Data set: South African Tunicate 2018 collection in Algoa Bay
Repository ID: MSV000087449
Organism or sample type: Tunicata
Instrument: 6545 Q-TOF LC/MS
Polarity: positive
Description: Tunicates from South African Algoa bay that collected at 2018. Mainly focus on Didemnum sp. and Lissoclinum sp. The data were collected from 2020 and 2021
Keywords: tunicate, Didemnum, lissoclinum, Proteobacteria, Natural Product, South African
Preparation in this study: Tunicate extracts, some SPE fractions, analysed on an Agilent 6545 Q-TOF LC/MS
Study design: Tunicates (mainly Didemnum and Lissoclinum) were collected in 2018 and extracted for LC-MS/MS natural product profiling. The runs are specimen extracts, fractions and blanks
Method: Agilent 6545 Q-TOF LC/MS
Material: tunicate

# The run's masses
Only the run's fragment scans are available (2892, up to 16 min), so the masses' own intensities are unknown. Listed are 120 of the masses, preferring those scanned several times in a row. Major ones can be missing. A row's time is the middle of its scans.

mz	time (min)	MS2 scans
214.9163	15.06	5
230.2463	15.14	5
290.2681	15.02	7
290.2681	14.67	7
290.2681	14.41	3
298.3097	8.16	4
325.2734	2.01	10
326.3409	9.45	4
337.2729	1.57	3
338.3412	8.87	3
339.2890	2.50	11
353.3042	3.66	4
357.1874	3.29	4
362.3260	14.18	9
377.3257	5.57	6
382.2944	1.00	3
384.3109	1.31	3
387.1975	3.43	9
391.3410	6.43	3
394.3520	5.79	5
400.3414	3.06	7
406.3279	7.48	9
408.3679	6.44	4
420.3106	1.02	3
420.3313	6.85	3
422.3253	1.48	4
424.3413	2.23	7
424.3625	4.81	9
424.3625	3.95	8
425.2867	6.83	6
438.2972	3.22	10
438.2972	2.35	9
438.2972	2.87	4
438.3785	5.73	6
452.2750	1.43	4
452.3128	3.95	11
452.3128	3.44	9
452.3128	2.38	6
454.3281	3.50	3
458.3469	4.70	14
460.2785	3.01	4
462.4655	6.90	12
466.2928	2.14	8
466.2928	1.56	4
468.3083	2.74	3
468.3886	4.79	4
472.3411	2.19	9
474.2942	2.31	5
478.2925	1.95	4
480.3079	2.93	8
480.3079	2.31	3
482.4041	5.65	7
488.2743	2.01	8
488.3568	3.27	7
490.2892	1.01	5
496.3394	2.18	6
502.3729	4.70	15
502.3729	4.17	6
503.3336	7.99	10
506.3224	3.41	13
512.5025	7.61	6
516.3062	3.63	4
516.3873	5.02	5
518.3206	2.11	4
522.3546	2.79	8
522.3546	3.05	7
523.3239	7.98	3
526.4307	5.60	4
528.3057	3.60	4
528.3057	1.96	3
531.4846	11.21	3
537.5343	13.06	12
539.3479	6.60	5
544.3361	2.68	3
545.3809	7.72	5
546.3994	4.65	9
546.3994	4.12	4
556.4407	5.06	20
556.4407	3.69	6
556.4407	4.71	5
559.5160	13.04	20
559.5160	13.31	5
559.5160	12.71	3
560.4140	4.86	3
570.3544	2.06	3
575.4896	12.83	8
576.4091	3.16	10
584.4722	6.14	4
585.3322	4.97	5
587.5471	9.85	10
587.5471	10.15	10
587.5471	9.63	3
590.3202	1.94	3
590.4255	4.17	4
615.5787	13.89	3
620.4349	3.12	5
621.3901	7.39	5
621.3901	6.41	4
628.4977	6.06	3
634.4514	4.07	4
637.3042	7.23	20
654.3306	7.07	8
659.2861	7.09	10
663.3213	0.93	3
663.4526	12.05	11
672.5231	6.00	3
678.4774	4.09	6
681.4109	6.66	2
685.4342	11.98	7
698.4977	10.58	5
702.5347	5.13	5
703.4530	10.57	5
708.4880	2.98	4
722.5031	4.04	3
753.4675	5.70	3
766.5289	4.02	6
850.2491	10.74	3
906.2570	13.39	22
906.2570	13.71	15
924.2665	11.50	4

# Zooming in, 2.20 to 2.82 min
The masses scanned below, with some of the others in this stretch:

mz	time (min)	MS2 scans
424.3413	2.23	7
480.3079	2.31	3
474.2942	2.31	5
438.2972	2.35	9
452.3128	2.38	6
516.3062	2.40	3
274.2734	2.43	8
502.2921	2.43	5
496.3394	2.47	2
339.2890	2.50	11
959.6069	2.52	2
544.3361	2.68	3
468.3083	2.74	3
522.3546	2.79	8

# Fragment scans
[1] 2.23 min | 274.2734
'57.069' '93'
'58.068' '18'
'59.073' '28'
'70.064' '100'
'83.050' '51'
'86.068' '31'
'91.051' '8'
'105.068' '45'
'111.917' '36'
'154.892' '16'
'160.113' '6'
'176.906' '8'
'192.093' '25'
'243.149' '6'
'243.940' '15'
Fragment formulas: 70.064 C4H8N+, 57.069 C4H9+. Likely formula C16H35NO2 ([M+H]+, ion C16H36NO2+).

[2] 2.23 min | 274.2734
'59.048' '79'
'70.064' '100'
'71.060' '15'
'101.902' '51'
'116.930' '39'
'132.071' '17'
Ion formula probably C16H36NO2+.

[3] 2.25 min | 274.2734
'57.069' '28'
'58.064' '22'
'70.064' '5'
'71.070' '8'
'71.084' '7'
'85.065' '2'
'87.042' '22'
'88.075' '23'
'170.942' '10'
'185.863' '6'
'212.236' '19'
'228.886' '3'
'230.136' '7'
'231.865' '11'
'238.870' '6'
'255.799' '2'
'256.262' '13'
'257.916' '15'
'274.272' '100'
Precursor loses H2O to 256.262. Fragments with one fitting formula: 88.075 C4H10NO+, 70.064 C4H8N+, 57.069 C4H9+. Formula: undetermined. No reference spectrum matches.

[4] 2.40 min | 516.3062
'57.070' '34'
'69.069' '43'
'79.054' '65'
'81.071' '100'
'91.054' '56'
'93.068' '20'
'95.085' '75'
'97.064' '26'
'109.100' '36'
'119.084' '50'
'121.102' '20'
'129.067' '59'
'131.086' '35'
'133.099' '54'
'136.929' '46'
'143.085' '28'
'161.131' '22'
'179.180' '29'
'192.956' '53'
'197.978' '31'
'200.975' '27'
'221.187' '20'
Fragments with one fitting formula: 131.086 C10H11+, 95.085 C7H11+, 91.054 C7H7+, 81.071 C6H9+, 79.054 C6H7+. Formula candidates: C24H48NNaO7P+, score 0.31. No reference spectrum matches.

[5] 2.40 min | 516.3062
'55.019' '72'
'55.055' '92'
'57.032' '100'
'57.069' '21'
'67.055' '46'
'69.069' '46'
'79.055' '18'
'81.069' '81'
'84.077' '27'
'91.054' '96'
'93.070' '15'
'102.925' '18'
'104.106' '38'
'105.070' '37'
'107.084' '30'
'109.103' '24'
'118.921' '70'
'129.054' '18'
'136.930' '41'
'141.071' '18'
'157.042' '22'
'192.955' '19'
Fragments with one fitting formula: 104.106 C5H14NO+, 91.054 C7H7+, 81.069 C6H9+, 55.055 C4H7+, 55.019 C3H3O+. Formula: undetermined. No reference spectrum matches.

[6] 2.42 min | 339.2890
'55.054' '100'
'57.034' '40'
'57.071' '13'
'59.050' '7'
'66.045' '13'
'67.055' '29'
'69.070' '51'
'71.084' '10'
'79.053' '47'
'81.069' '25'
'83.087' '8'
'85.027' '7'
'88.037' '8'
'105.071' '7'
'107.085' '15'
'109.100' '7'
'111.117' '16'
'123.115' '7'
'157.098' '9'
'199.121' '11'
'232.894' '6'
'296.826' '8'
Likely formula C21H38O3 ([M+H]+, ion C21H39O3+). A better scan would help confirm this.

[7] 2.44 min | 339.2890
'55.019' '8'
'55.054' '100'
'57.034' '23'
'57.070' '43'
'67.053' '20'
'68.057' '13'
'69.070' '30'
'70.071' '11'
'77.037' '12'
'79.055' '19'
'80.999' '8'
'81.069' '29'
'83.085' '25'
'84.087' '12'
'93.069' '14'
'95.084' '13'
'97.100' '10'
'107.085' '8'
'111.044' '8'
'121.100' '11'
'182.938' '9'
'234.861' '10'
Peaks explained: 69.070 C5H9+, 57.070 C4H9+, 55.054 C4H7+. Composition C21H39O3+; not identified further.

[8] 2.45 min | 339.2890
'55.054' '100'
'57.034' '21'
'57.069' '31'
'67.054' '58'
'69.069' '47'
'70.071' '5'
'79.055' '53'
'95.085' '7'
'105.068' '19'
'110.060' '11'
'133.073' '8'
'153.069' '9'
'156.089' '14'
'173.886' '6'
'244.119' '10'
Fragment formulas: 67.054 C5H7+, 55.054 C4H7+. Likely formula C21H38O3 ([M+H]+, ion C21H39O3+).
Structure candidates for C21H38O3 [M+H]+, most likely first: Glycidyl oleate, CCCCCCCCC=CCCCCCCCC(=O)OCC1CO1 (0.29) | not listed (0.71)

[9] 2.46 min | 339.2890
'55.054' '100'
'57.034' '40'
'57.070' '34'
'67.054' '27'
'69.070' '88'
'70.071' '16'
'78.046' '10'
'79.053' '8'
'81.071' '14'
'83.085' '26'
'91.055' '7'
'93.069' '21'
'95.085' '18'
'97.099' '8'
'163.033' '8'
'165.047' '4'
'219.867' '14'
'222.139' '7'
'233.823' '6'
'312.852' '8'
Peaks explained: 69.070 C5H9+, 57.034 C3H5O+, 55.054 C4H7+. Composition C21H39O3+; not identified further.

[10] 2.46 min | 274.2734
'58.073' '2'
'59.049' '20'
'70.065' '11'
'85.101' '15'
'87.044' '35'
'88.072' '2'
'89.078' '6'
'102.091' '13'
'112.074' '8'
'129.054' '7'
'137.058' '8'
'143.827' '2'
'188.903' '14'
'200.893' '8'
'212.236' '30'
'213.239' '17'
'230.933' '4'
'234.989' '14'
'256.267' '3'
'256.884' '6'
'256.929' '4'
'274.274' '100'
Assigned product ions: 212.236 C14H30N+, 102.091 C5H12NO+, 87.044 C4H7O2+, 85.101 C6H13+, 70.065 C4H8N+, 59.049 C3H7O+. Composition C16H36NO2+; not identified further.

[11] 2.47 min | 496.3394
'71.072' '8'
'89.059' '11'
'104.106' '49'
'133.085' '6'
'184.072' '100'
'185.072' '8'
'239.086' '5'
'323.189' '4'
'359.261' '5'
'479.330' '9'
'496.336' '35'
[M+H]+ of LPC 16:0, C24H50NO7P (rule-based lipid annotation). The spectrum gives chain length, not branching or attachment site.

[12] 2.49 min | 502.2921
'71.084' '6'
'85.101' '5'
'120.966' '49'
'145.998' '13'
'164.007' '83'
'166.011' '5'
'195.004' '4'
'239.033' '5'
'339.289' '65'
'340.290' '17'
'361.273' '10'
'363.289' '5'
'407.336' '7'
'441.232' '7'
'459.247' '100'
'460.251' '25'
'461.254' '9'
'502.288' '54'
Fragments: 459.247 C21H41NaO7P+, 164.007 C2H8NNaO4P+, 145.998 C2H6NNaO3P+. [M+Na]+ of C23H46NO7P. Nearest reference: LPE 18:1; the fit is partial.

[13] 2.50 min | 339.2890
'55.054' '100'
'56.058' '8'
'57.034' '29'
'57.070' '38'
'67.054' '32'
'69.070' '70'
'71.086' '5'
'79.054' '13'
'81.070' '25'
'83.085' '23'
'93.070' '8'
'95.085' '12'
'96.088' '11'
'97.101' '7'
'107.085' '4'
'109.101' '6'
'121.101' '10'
Assigned product ions: 81.070 C6H9+, 69.070 C5H9+, 67.054 C5H7+, 57.070 C4H9+, 57.034 C3H5O+, 55.054 C4H7+. Composition C21H39O3+; not identified further.

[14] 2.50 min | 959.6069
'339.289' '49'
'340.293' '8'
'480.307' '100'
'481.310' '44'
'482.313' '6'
Fragments: 480.307 C23H47NO7P+, 339.289 C21H39O3+. Composition C46H93N2O14P2+; not identified further. Likely class: Glycerophospholipids.

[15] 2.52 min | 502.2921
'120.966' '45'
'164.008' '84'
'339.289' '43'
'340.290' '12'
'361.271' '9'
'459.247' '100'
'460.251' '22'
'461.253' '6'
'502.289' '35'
Assigned product ions: 459.247 C21H41NaO7P+, 164.008 C2H8NNaO4P+. Likely formula C23H46NO7P ([M+Na]+, ion C23H46NNaO7P+). Likely class: Glycerophospholipids.

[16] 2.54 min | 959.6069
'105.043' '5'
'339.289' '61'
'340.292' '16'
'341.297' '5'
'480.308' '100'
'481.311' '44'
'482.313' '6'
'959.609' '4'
Composition C46H93N2O14P2+; not identified further. Likely class: Glycerophospholipids.

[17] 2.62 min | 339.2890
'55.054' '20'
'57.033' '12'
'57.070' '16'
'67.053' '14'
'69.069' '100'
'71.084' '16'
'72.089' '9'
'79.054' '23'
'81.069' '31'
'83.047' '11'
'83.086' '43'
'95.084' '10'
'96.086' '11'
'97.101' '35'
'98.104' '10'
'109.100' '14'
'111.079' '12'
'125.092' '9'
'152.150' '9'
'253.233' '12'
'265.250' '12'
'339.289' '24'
Assigned ions: 97.101 C7H13+, 83.086 C6H11+, 81.069 C6H9+, 69.069 C5H9+. Likely formula C21H40O4 ([M+H-H2O]+, ion C21H39O3+). Likely class: Glycerolipids.

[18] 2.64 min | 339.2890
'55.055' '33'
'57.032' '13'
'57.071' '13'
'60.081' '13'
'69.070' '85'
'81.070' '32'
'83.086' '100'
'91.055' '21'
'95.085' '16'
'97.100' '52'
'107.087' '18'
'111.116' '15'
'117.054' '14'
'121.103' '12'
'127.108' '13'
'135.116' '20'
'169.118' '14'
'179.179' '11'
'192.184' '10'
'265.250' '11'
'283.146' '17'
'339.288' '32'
Assigned product ions: 83.086 C6H11+, 69.070 C5H9+. Composition C21H39O3+; not identified further.

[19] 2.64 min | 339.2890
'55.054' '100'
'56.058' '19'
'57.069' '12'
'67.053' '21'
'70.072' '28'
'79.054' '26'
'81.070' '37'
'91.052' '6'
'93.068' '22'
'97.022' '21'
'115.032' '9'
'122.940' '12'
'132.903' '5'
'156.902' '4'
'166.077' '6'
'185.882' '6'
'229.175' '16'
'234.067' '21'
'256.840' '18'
Peaks explained: 81.070 C6H9+, 79.054 C6H7+, 67.053 C5H7+, 55.054 C4H7+. Composition C21H39O3+; not identified further.

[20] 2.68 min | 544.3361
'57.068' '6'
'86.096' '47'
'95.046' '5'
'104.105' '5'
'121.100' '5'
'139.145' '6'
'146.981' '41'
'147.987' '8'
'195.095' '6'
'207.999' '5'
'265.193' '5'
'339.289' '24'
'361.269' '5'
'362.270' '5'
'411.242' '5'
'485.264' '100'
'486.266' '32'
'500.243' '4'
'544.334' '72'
Precursor loses C3H9N to 485.264. Probably LPC 18:1, C26H52NO7P, as [M+Na]+. A better scan would help confirm this.

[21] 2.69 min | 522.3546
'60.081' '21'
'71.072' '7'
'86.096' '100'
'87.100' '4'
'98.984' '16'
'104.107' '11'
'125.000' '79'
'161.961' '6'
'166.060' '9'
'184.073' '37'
Fragment formulas: 125.000 C2H6O4P+, 86.096 C5H12N+. Level 3: LPC 18:1 | C26H52NO7P | [M+H]+.

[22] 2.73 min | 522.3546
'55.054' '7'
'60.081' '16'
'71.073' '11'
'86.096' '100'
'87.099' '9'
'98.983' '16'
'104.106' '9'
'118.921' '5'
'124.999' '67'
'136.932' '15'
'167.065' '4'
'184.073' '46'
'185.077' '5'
Assigned ions: 184.073 C5H15NO4P+, 124.999 C2H6O4P+, 86.096 C5H12N+. lysophosphatidylcholine; LPC 18:1; C26H52NO7P; [M+H]+.

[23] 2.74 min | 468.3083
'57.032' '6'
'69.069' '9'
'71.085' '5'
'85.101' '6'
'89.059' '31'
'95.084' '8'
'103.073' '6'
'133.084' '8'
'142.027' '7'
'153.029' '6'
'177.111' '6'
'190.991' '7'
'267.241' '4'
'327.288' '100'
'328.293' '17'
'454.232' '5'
Peaks explained: 327.288 C20H39O3+, 89.059 C4H9O2+. lysophosphatidylethanolamine; LPE 17:0; C22H46NO7P; [M+H]+.

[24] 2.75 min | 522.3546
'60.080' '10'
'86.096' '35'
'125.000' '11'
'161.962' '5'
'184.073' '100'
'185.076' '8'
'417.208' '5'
Fragments: 184.073 C5H15NO4P+, 125.000 C2H6O4P+, 86.096 C5H12N+. Level 3: LPC 18:1 | C26H52NO7P | [M+H]+.

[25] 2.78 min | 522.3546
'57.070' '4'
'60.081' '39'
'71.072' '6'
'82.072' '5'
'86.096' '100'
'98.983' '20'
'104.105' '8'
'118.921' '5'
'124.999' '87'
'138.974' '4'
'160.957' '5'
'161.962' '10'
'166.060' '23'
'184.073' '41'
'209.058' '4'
Fragments: 124.999 C2H6O4P+, 86.096 C5H12N+. [M]+ of C26H53NO7P. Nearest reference: LPC 18:1; the fit is partial. Class: lysophosphatidylcholine.

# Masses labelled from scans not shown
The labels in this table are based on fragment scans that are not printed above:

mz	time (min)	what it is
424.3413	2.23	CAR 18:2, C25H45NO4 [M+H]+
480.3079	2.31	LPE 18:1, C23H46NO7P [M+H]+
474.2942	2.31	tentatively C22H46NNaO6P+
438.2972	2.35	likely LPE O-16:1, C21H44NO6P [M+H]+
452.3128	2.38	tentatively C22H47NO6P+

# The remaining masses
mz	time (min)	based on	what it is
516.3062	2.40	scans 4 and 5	no label
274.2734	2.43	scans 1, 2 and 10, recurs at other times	probably C16H35NO2 [M+H]+ (perhaps background, or a peak's tail)
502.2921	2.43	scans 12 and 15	tentatively LPE 18:1 or an isomer, C23H46NO7P [M+Na]+
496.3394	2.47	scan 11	LPC 16:0, C24H50NO7P [M+H]+
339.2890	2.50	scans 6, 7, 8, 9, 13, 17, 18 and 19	probably C21H38O3 [M+H]+
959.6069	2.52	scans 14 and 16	C46H93N2O14P2+
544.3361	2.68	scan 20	likely LPC 18:1, C26H52NO7P [M+Na]+
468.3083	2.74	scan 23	LPE 17:0, C22H46NO7P [M+H]+
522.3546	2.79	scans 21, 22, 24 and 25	LPC 18:1, C26H52NO7P [M+H]+